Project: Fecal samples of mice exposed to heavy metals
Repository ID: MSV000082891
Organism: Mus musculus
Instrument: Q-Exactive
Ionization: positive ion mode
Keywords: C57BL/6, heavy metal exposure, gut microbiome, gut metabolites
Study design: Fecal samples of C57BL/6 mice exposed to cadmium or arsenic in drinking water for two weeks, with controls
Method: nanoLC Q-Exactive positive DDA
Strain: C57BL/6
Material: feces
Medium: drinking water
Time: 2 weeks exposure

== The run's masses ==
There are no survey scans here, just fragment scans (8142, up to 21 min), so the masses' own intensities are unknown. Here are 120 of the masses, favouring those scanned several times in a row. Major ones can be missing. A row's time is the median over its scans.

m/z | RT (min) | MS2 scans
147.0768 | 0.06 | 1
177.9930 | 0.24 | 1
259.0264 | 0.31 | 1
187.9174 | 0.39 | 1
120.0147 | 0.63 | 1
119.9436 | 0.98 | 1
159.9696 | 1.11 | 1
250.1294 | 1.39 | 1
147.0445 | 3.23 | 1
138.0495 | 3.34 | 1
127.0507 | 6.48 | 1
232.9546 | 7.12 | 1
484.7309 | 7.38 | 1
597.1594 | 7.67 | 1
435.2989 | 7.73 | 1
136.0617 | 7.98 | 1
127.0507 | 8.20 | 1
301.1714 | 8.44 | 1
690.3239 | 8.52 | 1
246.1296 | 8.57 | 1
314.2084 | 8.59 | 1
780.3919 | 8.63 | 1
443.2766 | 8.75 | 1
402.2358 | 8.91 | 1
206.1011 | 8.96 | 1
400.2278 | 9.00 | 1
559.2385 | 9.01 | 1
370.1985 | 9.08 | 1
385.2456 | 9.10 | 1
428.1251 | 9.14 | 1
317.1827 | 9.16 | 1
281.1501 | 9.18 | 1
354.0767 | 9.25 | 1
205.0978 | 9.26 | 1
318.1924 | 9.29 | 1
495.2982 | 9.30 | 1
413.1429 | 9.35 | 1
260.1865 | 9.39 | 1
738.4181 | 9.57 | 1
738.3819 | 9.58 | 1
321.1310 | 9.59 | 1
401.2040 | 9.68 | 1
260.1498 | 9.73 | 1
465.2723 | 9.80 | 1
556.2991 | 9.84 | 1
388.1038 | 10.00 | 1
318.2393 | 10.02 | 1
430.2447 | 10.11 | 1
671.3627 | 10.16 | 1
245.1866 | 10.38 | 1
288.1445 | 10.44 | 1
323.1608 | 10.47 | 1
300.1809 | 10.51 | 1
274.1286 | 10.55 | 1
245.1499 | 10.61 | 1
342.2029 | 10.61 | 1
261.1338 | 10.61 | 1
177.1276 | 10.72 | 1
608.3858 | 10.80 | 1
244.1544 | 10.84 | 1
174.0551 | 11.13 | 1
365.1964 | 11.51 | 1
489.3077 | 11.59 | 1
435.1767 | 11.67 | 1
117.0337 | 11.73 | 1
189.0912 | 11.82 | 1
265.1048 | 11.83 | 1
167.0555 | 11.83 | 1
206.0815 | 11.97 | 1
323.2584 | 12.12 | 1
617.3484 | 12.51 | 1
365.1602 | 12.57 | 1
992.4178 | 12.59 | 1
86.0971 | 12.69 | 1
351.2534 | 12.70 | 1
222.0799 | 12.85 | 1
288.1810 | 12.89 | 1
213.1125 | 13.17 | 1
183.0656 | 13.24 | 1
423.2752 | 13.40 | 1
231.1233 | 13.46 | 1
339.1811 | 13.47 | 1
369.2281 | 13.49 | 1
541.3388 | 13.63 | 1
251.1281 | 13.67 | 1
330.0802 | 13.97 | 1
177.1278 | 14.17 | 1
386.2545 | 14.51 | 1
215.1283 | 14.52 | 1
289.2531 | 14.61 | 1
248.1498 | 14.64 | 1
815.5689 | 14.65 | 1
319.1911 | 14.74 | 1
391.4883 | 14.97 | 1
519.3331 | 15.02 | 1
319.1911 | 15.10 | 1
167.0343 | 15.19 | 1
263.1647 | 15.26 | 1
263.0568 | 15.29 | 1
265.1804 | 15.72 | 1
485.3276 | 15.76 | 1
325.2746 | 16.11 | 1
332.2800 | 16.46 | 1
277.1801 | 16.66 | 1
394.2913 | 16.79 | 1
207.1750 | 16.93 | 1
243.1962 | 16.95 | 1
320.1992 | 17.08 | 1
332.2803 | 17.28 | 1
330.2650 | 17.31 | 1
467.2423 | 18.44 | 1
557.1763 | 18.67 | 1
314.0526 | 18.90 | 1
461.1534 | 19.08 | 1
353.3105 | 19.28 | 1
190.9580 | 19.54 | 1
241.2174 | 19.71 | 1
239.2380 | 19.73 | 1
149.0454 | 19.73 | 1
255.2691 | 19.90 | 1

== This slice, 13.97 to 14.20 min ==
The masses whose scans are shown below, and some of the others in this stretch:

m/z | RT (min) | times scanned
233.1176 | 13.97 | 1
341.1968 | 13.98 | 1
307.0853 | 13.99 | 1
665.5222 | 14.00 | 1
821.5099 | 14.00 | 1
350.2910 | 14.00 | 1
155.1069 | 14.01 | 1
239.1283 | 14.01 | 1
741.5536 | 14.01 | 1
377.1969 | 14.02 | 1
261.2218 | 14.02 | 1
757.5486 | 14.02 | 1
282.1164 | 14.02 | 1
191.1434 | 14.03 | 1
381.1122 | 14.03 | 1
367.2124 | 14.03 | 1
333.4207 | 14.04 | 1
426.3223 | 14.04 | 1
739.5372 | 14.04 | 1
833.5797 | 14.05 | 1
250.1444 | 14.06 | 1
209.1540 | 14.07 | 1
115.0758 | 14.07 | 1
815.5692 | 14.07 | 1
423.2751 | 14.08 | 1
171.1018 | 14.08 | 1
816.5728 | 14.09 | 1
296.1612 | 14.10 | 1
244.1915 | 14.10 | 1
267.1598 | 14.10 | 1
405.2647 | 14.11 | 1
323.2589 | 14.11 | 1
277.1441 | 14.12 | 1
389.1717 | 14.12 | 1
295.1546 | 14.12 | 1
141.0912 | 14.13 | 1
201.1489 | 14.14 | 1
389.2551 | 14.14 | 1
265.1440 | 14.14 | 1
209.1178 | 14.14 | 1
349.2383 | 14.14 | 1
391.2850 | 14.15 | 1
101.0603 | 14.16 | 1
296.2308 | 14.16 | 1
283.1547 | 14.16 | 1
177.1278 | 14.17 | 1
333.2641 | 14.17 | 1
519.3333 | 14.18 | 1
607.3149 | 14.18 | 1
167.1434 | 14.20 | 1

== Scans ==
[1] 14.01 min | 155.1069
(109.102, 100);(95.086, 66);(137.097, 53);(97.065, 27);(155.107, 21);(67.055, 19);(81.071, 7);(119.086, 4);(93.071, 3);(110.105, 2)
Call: Composition C9H15O2+; not identified further.
Assigned peaks:
- 155.107 precursor
- 137.097 C9H13O+
- 109.102 C8H13+
- 97.065 C6H9O+
- 95.086 C7H11+
- 81.071 C6H9+
- 67.055 C5H7+

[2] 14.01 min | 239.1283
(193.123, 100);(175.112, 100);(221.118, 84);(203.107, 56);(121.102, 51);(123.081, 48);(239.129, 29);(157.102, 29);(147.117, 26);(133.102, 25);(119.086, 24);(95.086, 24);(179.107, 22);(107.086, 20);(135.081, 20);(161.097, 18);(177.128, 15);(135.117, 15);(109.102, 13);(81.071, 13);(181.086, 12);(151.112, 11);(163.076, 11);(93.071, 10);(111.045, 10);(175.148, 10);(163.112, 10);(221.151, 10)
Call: Likely formula C13H18O4 ([M+H]+, ion C13H19O4+).
Assigned peaks:
- 239.129 precursor
- 221.118 C13H17O3+
- 203.107 C13H15O2+
- 193.123 C12H17O2+
- 181.086 C10H13O3+
- 179.107 C11H15O2+
- 177.128 C12H17O+
- 175.112 C12H15O+
- 163.112 C11H15O+
- 163.076 C10H11O2+
- 161.097 C11H13O+
- 157.102 C12H13+
- 151.112 C10H15O+
- 147.117 C11H15+
- 135.117 C10H15+
- 135.081 C9H11O+
- 133.102 C10H13+
- 123.081 C8H11O+
- 121.102 C9H13+
- 119.086 C9H11+
- 111.045 C6H7O2+
- 109.102 C8H13+
- 107.086 C8H11+
- 95.086 C7H11+
- 93.071 C7H9+
- 81.071 C6H9+

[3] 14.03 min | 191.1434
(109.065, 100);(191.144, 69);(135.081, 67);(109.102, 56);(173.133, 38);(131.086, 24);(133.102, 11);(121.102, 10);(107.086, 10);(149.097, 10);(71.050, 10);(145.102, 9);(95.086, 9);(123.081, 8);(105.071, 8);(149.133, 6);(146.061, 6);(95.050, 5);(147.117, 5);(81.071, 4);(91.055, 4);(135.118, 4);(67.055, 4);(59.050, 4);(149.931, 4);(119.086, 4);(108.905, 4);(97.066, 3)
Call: Composition C13H19O+; not identified further.
Assigned peaks:
- 191.144 precursor
- 173.133 C13H17+
- 149.133 C11H17+
- 149.097 C10H13O+
- 147.117 C11H15+
- 145.102 C11H13+
- 135.118 C10H15+
- 135.081 C9H11O+
- 133.102 C10H13+
- 131.086 C10H11+
- 123.081 C8H11O+
- 121.102 C9H13+
- 109.102 C8H13+
- 109.065 C7H9O+
- 107.086 C8H11+
- 105.071 C8H9+
- 95.086 C7H11+
- 95.050 C6H7O+
- 91.055 C7H7+
- 81.071 C6H9+
- 71.050 C4H7O+
- 67.055 C5H7+
- 59.050 C3H7O+

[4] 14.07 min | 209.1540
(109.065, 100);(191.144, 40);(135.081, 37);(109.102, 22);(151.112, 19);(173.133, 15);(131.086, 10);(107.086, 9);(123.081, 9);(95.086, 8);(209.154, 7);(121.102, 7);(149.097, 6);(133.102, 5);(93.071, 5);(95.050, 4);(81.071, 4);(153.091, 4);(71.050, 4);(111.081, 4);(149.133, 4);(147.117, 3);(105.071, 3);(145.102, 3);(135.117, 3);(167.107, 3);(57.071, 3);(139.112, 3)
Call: Composition C13H21O2+; not identified further.
Assigned peaks:
- 209.154 precursor
- 191.144 C13H19O+
- 173.133 C13H17+
- 151.112 C10H15O+
- 149.097 C10H13O+
- 135.081 C9H11O+
- 133.102 C10H13+
- 131.086 C10H11+
- 123.081 C8H11O+
- 121.102 C9H13+
- 109.102 C8H13+
- 109.065 C7H9O+
- 107.086 C8H11+
- 95.086 C7H11+
- 95.050 C6H7O+
- 93.071 C7H9+
- 81.071 C6H9+

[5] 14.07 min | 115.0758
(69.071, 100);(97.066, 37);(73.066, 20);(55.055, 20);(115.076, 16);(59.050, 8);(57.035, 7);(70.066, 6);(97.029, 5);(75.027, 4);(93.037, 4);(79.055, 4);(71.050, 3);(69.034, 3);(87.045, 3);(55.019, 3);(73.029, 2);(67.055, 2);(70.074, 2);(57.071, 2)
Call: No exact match. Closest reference: Mevalolactone, CC1(O)CCOC(=O)C1 ([M+H]+ 131.0703), shifted by -15.9949 (-O). (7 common, 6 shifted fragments) Likely C6H10O2, observed as [M+H]+. Likely change: one oxygen fewer (a deoxy form). Treat the relationship as a lead only.
Assigned peaks:
- 115.076 precursor
- 97.066 C6H9O+
- 87.045 C4H7O2+
- 79.055 C6H7+
- 73.066 C4H9O+
- 71.050 C4H7O+
- 69.071 C5H9+
- 69.034 C4H5O+
- 67.055 C5H7+
- 59.050 C3H7O+
- 57.071 C4H9+
- 55.055 C4H7+

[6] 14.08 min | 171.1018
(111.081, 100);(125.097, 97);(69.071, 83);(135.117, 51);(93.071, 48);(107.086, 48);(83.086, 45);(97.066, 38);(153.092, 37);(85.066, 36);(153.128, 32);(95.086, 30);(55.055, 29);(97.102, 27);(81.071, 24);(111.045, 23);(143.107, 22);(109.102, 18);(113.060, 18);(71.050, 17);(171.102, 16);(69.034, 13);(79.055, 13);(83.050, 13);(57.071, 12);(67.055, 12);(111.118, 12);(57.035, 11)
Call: Likely formula C9H14O3 ([M+H]+, ion C9H15O3+).
Assigned peaks:
- 171.102 precursor
- 153.092 C9H13O2+
- 143.107 C8H15O2+
- 125.097 C8H13O+
- 113.060 C6H9O2+
- 111.081 C7H11O+
- 111.045 C6H7O2+
- 109.102 C8H13+
- 107.086 C8H11+
- 97.102 C7H13+
- 97.066 C6H9O+
- 95.086 C7H11+
- 93.071 C7H9+
- 85.066 C5H9O+
- 83.086 C6H11+
- 83.050 C5H7O+
- 81.071 C6H9+
- 79.055 C6H7+
- 71.050 C4H7O+
- 69.071 C5H9+
- 69.034 C4H5O+
- 67.055 C5H7+
- 57.071 C4H9+
- 57.035 C3H5O+
- 55.055 C4H7+
Possible structures for C9H14O3 [M+H]+ (probability):
- 0.18 4-hydroxybut-2-enyl 2-methylbut-2-enoate, CC=C(C)C(=O)OCC=CCO
- 0.04 [(Z)-hex-2-enyl] 2-oxopropanoate, CCCC=CCOC(=O)C(C)=O
- 0.78 other

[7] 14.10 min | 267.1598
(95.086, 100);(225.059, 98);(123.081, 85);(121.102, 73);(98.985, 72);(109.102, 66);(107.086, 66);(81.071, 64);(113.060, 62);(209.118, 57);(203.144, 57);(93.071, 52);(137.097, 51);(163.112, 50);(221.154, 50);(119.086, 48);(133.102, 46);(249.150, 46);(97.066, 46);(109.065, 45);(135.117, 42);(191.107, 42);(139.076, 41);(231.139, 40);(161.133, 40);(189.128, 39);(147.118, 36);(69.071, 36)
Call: Composition C15H23O4+; not identified further.
Assigned peaks:
- 249.150 C15H21O3+
- 231.139 C15H19O2+
- 221.154 C14H21O2+
- 209.118 C12H17O3+
- 203.144 C14H19O+
- 191.107 C12H15O2+
- 189.128 C13H17O+
- 163.112 C11H15O+
- 161.133 C12H17+
- 147.118 C11H15+
- 139.076 C8H11O2+
- 137.097 C9H13O+
- 135.117 C10H15+
- 133.102 C10H13+
- 123.081 C8H11O+
- 121.102 C9H13+
- 119.086 C9H11+
- 113.060 C6H9O2+
- 109.102 C8H13+
- 109.065 C7H9O+
- 107.086 C8H11+
- 97.066 C6H9O+
- 95.086 C7H11+
- 93.071 C7H9+
- 81.071 C6H9+
- 69.071 C5H9+
Possible structures (probability):
- 0.08 Dihydroartemisinin, CC1CCC2C(C)C(O)OC3OC4(C)CCC1C32OO4 as [M+H-H2O]+
- 0.05 CC1=COC2OC3(C)CCC4C(C)CCC1C24OO3 as [M+H]+
- 0.04 Deoxyartemisinin, CC1CCC2C(C)C(=O)OC3OC4(C)CCC1C32O4 as [M+H]+
- 0.83 other

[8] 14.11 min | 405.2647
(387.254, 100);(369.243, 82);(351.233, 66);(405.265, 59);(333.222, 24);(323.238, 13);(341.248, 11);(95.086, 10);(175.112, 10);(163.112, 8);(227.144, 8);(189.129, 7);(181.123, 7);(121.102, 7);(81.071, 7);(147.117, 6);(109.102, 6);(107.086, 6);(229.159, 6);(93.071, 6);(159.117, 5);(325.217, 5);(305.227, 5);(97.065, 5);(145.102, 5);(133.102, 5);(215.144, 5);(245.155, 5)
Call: Likely formula C24H36O5 ([M+H]+, ion C24H37O5+). Likely class: Steroids and steroid derivatives.
Assigned peaks:
- 405.265 precursor
- 387.254 C24H35O4+
- 369.243 C24H33O3+
- 351.233 C24H31O2+
- 341.248 C23H33O2+
- 333.222 C24H29O+
- 325.217 C22H29O2+
- 323.238 C23H31O+
- 305.227 C23H29+
- 245.155 C16H21O2+
- 229.159 C16H21O+
- 227.144 C16H19O+
- 215.144 C15H19O+
- 189.129 C13H17O+
- 181.123 C11H17O2+
- 175.112 C12H15O+
- 163.112 C11H15O+
- 159.117 C12H15+
- 147.117 C11H15+
- 145.102 C11H13+
- 133.102 C10H13+
- 121.102 C9H13+
- 109.102 C8H13+
- 107.086 C8H11+
- 97.065 C6H9O+
- 95.086 C7H11+
- 93.071 C7H9+
- 81.071 C6H9+
Possible structures for C24H36O5 [M+H]+ (probability):
- 0.15 12alpha-hydroxy-3,7-diketocholanic acid, CC(CCC(=O)O)C1CCC2C3C(=O)CC4CC(=O)CCC4(C)C3CC(O)C12C
- 0.09 3alpha,12alpha-Dihydroxy-6-oxo-5beta-chol-7-en-24-oic Acid, CC(CCC(=O)O)C1CCC2C3=CC(=O)C4CC(O)CCC4(C)C3CC(O)C21C
- 0.04 6,7-diketolithocholic acid, CC(CCC(=O)O)C1CCC2C3C(=O)C(=O)C4CC(O)CCC4(C)C3CCC12C
- 0.04 3alpha-Hydroxy-1,7-dioxo-5beta-cholan-24-oic Acid, CC(CCC(=O)O)C1CCC2C3C(=O)CC4CC(O)CC(=O)C4(C)C3CCC12C
- 0.03 2beta,3beta-Dihydroxy-6-oxo-5alpha-chol-7-en-24-oic acid, CC(CCC(=O)O)C1CCC2C3=CC(=O)C4CC(O)C(O)CC4(C)C3CCC21C
- 0.65 other

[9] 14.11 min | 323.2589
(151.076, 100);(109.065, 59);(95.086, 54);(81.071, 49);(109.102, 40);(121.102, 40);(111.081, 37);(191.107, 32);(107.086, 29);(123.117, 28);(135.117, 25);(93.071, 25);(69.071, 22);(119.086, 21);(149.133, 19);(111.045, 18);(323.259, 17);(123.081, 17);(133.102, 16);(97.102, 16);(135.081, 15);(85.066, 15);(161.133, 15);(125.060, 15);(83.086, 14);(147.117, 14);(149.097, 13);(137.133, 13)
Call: Composition C20H35O3+; not identified further.
Assigned peaks:
- 323.259 precursor
- 161.133 C12H17+
- 151.076 C9H11O2+
- 149.133 C11H17+
- 149.097 C10H13O+
- 147.117 C11H15+
- 137.133 C10H17+
- 135.117 C10H15+
- 135.081 C9H11O+
- 133.102 C10H13+
- 125.060 C7H9O2+
- 123.117 C9H15+
- 123.081 C8H11O+
- 121.102 C9H13+
- 119.086 C9H11+
- 111.081 C7H11O+
- 111.045 C6H7O2+
- 109.102 C8H13+
- 109.065 C7H9O+
- 107.086 C8H11+
- 97.102 C7H13+
- 95.086 C7H11+
- 93.071 C7H9+
- 85.066 C5H9O+
- 83.086 C6H11+
- 81.071 C6H9+
- 69.071 C5H9+

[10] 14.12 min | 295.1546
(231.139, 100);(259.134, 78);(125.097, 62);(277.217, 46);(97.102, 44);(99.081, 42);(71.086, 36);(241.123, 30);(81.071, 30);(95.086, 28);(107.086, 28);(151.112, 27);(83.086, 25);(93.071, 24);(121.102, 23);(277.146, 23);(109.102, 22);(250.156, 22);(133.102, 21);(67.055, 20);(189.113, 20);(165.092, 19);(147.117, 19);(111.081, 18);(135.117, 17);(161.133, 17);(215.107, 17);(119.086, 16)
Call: Likely formula C16H22O5 ([M+H]+, ion C16H23O5+).
Assigned peaks:
- 277.146 C16H21O4+
- 259.134 C16H19O3+
- 241.123 C16H17O2+
- 231.139 C15H19O2+
- 215.107 C14H15O2+
- 189.113 C9H17O4+
- 165.092 C10H13O2+
- 161.133 C12H17+
- 151.112 C10H15O+
- 147.117 C11H15+
- 135.117 C10H15+
- 133.102 C10H13+
- 125.097 C8H13O+
- 121.102 C9H13+
- 119.086 C9H11+
- 111.081 C7H11O+
- 109.102 C8H13+
- 107.086 C8H11+
- 99.081 C6H11O+
- 97.102 C7H13+
- 95.086 C7H11+
- 93.071 C7H9+
- 83.086 C6H11+
- 81.071 C6H9+
- 71.086 C5H11+
- 67.055 C5H7+

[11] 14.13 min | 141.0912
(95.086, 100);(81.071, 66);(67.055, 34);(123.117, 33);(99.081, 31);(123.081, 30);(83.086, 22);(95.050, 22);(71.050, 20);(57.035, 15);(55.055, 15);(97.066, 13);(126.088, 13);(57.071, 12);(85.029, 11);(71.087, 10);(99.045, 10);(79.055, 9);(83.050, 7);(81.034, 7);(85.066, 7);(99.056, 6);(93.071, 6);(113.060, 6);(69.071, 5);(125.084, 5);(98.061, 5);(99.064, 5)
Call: Likely formula C8H12O2 ([M+H]+, ion C8H13O2+).
Assigned peaks:
- 123.081 C8H11O+
- 113.060 C6H9O2+
- 99.081 C6H11O+
- 99.045 C5H7O2+
- 97.066 C6H9O+
- 95.086 C7H11+
- 95.050 C6H7O+
- 93.071 C7H9+
- 85.066 C5H9O+
- 85.029 C4H5O2+
- 83.086 C6H11+
- 83.050 C5H7O+
- 81.071 C6H9+
- 81.034 C5H5O+
- 79.055 C6H7+
- 71.087 C5H11+
- 71.050 C4H7O+
- 69.071 C5H9+
- 67.055 C5H7+
- 57.071 C4H9+
- 57.035 C3H5O+
- 55.055 C4H7+

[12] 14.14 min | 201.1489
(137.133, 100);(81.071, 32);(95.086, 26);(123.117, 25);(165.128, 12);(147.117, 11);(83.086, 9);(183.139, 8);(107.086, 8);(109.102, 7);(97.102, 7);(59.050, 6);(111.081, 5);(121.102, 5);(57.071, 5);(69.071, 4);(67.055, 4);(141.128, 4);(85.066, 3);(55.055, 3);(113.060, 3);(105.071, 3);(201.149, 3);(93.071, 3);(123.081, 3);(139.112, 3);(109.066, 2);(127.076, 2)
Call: Likely formula C11H20O3 ([M+H]+, ion C11H21O3+).
Assigned peaks:
- 201.149 precursor
- 183.139 C11H19O2+
- 165.128 C11H17O+
- 147.117 C11H15+
- 137.133 C10H17+
- 123.117 C9H15+
- 121.102 C9H13+
- 111.081 C7H11O+
- 109.102 C8H13+
- 107.086 C8H11+
- 97.102 C7H13+
- 95.086 C7H11+
- 83.086 C6H11+
- 81.071 C6H9+
- 69.071 C5H9+
- 59.050 C3H7O+
- 57.071 C4H9+

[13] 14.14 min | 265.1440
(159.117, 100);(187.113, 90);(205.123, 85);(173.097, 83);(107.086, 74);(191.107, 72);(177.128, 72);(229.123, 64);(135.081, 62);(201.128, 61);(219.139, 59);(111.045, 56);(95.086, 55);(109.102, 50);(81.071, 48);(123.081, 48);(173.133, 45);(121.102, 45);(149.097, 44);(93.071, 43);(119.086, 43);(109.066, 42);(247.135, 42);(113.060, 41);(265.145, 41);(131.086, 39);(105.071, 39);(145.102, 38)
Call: Composition C15H21O4+; not identified further.
Assigned peaks:
- 265.145 precursor
- 247.135 C15H19O3+
- 229.123 C15H17O2+
- 219.139 C14H19O2+
- 205.123 C13H17O2+
- 201.128 C14H17O+
- 191.107 C12H15O2+
- 187.113 C13H15O+
- 177.128 C12H17O+
- 173.133 C13H17+
- 173.097 C12H13O+
- 159.117 C12H15+
- 149.097 C10H13O+
- 145.102 C11H13+
- 135.081 C9H11O+
- 131.086 C10H11+
- 123.081 C8H11O+
- 121.102 C9H13+
- 119.086 C9H11+
- 113.060 C6H9O2+
- 111.045 C6H7O2+
- 109.102 C8H13+
- 109.066 C7H9O+
- 107.086 C8H11+
- 105.071 C8H9+
- 95.086 C7H11+
- 93.071 C7H9+
- 81.071 C6H9+

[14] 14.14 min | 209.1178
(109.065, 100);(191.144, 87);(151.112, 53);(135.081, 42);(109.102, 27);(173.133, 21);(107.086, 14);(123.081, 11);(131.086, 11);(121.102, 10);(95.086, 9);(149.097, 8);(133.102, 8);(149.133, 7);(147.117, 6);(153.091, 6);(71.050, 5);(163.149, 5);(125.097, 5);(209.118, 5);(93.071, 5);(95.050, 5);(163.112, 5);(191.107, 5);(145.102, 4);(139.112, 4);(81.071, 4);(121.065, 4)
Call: Composition C12H17O3+; not identified further.
Assigned peaks:
- 209.118 precursor
- 191.107 C12H15O2+
- 163.112 C11H15O+
- 153.091 C9H13O2+
- 151.112 C10H15O+
- 149.097 C10H13O+
- 147.117 C11H15+
- 145.102 C11H13+
- 139.112 C9H15O+
- 135.081 C9H11O+
- 133.102 C10H13+
- 131.086 C10H11+
- 125.097 C8H13O+
- 123.081 C8H11O+
- 121.102 C9H13+
- 109.102 C8H13+
- 109.065 C7H9O+
- 107.086 C8H11+
- 95.086 C7H11+
- 95.050 C6H7O+
- 93.071 C7H9+
- 81.071 C6H9+
- 71.050 C4H7O+

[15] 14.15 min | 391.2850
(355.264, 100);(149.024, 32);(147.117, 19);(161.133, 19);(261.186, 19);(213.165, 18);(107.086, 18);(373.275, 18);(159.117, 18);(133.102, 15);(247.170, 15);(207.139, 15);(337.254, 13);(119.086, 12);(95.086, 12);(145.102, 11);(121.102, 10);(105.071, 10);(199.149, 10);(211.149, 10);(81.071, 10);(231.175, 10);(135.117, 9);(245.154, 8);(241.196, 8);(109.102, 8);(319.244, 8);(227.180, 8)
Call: cholic acid, C24H40O5, [M+H-H2O]+, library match (level 2). SMILES CC(CCC(=O)O)C1CCC2C3C(O)CC4CC(O)CCC4(C)C3CC(O)C12C Stereochemistry is not determined. Belongs to Lipids and lipid-like molecules > Steroids and steroid derivatives.
Assigned peaks:
- 373.275 C24H37O3+
- 355.264 C24H35O2+
- 337.254 C24H33O+
- 319.244 C24H31+
- 261.186 C17H25O2+
- 247.170 C16H23O2+
- 245.154 C16H21O2+
- 241.196 C18H25+
- 231.175 C16H23O+
- 227.180 C17H23+
- 213.165 C16H21+
- 211.149 C16H19+
- 207.139 C13H19O2+
- 199.149 C15H19+
- 161.133 C12H17+
- 159.117 C12H15+
- 147.117 C11H15+
- 145.102 C11H13+
- 135.117 C10H15+
- 133.102 C10H13+
- 121.102 C9H13+
- 119.086 C9H11+
- 109.102 C8H13+
- 107.086 C8H11+
- 105.071 C8H9+

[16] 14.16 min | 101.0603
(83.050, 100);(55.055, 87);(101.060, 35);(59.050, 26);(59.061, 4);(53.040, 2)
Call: Likely formula C5H8O2 ([M+H]+, ion C5H9O2+). Likely class: Lactones.
Assigned peaks:
- 101.060 precursor
- 83.050 C5H7O+
- 59.050 C3H7O+
- 55.055 C4H7+
Possible structures for C5H8O2 [M+H]+ (probability):
- 0.24 5-valerolactone, O=C1CCCCO1
- 0.09 pent-2-enoic acid, CCC=CC(=O)O
- 0.05 4-ethyloxetan-2-one, CCC1CC(=O)O1
- 0.62 other

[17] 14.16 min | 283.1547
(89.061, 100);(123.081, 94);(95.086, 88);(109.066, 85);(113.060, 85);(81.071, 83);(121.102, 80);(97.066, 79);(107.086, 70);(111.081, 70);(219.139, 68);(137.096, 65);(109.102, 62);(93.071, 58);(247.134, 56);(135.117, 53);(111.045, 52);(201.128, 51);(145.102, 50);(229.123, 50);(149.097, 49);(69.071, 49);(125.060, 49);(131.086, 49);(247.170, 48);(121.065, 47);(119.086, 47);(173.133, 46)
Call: Likely formula C15H22O5 ([M+H]+, ion C15H23O5+).
Assigned peaks:
- 247.134 C15H19O3+
- 229.123 C15H17O2+
- 219.139 C14H19O2+
- 201.128 C14H17O+
- 173.133 C13H17+
- 149.097 C10H13O+
- 145.102 C11H13+
- 137.096 C9H13O+
- 135.117 C10H15+
- 131.086 C10H11+
- 125.060 C7H9O2+
- 123.081 C8H11O+
- 121.102 C9H13+
- 121.065 C8H9O+
- 119.086 C9H11+
- 113.060 C6H9O2+
- 111.081 C7H11O+
- 111.045 C6H7O2+
- 109.102 C8H13+
- 109.066 C7H9O+
- 107.086 C8H11+
- 97.066 C6H9O+
- 95.086 C7H11+
- 93.071 C7H9+
- 89.061 C4H9O2+
- 81.071 C6H9+
- 69.071 C5H9+
Possible structures for C15H22O5 [M+H]+ (probability):
- 0.07 artemisinin, CC1CCC2C(C)C(=O)OC3OC4(C)CCC1C32OO4
- 0.07 CC(C=CC1(O)C2(C)COC1(C)CC(O)C2)=CC(=O)O
- 0.03 CC(=O)OC1CCC(C)(C)C23C=CC(C)(OO2)OC13C
- 0.83 other

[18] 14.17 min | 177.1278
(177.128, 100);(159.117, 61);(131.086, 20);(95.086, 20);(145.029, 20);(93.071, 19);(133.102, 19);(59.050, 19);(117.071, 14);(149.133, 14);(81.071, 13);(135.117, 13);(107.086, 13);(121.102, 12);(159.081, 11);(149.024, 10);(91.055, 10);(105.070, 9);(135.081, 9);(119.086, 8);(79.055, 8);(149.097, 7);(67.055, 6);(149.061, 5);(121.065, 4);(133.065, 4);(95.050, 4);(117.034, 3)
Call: Composition C12H17O+; not identified further. May be an in-source fragment.
Assigned peaks:
- 177.128 precursor
- 159.117 C12H15+
- 149.133 C11H17+
- 149.097 C10H13O+
- 135.117 C10H15+
- 135.081 C9H11O+
- 133.102 C10H13+
- 133.065 C9H9O+
- 131.086 C10H11+
- 121.102 C9H13+
- 121.065 C8H9O+
- 119.086 C9H11+
- 117.071 C9H9+
- 107.086 C8H11+
- 105.070 C8H9+
- 95.086 C7H11+
- 95.050 C6H7O+
- 93.071 C7H9+
- 91.055 C7H7+
- 81.071 C6H9+
- 79.055 C6H7+
- 67.055 C5H7+
- 59.050 C3H7O+

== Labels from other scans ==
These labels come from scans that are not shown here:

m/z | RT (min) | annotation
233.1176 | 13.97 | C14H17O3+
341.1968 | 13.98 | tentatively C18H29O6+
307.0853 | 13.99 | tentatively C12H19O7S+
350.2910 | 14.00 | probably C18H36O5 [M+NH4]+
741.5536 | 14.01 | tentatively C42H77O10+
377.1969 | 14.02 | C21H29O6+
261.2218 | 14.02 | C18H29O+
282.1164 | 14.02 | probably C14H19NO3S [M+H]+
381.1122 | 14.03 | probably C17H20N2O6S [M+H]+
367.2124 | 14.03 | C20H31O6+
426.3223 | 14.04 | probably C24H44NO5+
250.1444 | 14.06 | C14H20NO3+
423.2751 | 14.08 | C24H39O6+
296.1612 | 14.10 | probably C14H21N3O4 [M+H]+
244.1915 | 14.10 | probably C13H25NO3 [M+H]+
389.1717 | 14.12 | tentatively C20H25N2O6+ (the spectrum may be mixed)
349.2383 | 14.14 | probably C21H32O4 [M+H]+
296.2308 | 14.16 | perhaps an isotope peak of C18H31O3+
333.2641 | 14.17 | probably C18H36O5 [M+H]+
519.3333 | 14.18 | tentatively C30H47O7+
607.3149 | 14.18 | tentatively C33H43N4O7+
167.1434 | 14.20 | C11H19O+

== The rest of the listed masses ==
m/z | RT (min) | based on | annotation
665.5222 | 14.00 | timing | probably [2M+H]+ of the molecule that gives 350.2910 (C18H36O5)
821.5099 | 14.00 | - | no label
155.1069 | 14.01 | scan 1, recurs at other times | C9H15O2+ (perhaps background, or a peak's tail)
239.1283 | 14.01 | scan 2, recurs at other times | probably C13H18O4 [M+H]+ (perhaps background, or a peak's tail)
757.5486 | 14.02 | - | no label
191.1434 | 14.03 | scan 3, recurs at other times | C13H19O+ (perhaps background, or a peak's tail)
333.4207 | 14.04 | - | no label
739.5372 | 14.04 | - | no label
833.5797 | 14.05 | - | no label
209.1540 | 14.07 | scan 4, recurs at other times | C13H21O2+ (perhaps background, or a peak's tail)
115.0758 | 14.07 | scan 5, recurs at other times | probably C6H10O2 [M+H]+ (perhaps background, or a peak's tail)
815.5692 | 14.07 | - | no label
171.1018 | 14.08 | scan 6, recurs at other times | probably C9H14O3 [M+H]+ (perhaps background, or a peak's tail)
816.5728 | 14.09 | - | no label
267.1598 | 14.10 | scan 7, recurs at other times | C15H23O4+ (perhaps background, or a peak's tail)
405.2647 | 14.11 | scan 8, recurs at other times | probably C24H36O5 [M+H]+ (perhaps background, or a peak's tail)
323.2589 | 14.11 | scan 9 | C20H35O3+
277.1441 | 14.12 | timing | probably [M+H-H2O]+ of the molecule that gives 295.1546 (C16H22O5)
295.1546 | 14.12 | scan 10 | probably C16H22O5 [M+H]+
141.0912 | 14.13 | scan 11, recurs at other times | probably C8H12O2 [M+H]+ (perhaps background, or a peak's tail)
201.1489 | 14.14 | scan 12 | probably C11H20O3 [M+H]+
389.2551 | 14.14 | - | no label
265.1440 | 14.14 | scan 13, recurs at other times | C15H21O4+ (perhaps background, or a peak's tail)
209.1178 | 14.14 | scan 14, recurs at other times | C12H17O3+ (perhaps background, or a peak's tail)
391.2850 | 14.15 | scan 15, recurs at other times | putatively cholic acid, C24H40O5 [M+H-H2O]+ (perhaps background, or a peak's tail)
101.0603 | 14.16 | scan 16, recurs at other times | probably C5H8O2 [M+H]+ (perhaps background, or a peak's tail)
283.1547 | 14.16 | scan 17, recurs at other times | probably C15H22O5 [M+H]+ (perhaps background, or a peak's tail)
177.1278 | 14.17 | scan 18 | C12H17O+

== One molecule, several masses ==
- At 14.00 min, 2 masses probably come from one molecule, C18H36O5: 350.2910 [M+NH4]+ and 665.5222 [2M+H]+.
- At 14.12 min, 2 masses probably come from one molecule, C16H22O5: 295.1546 [M+H]+ and 277.1441 [M+H-H2O]+.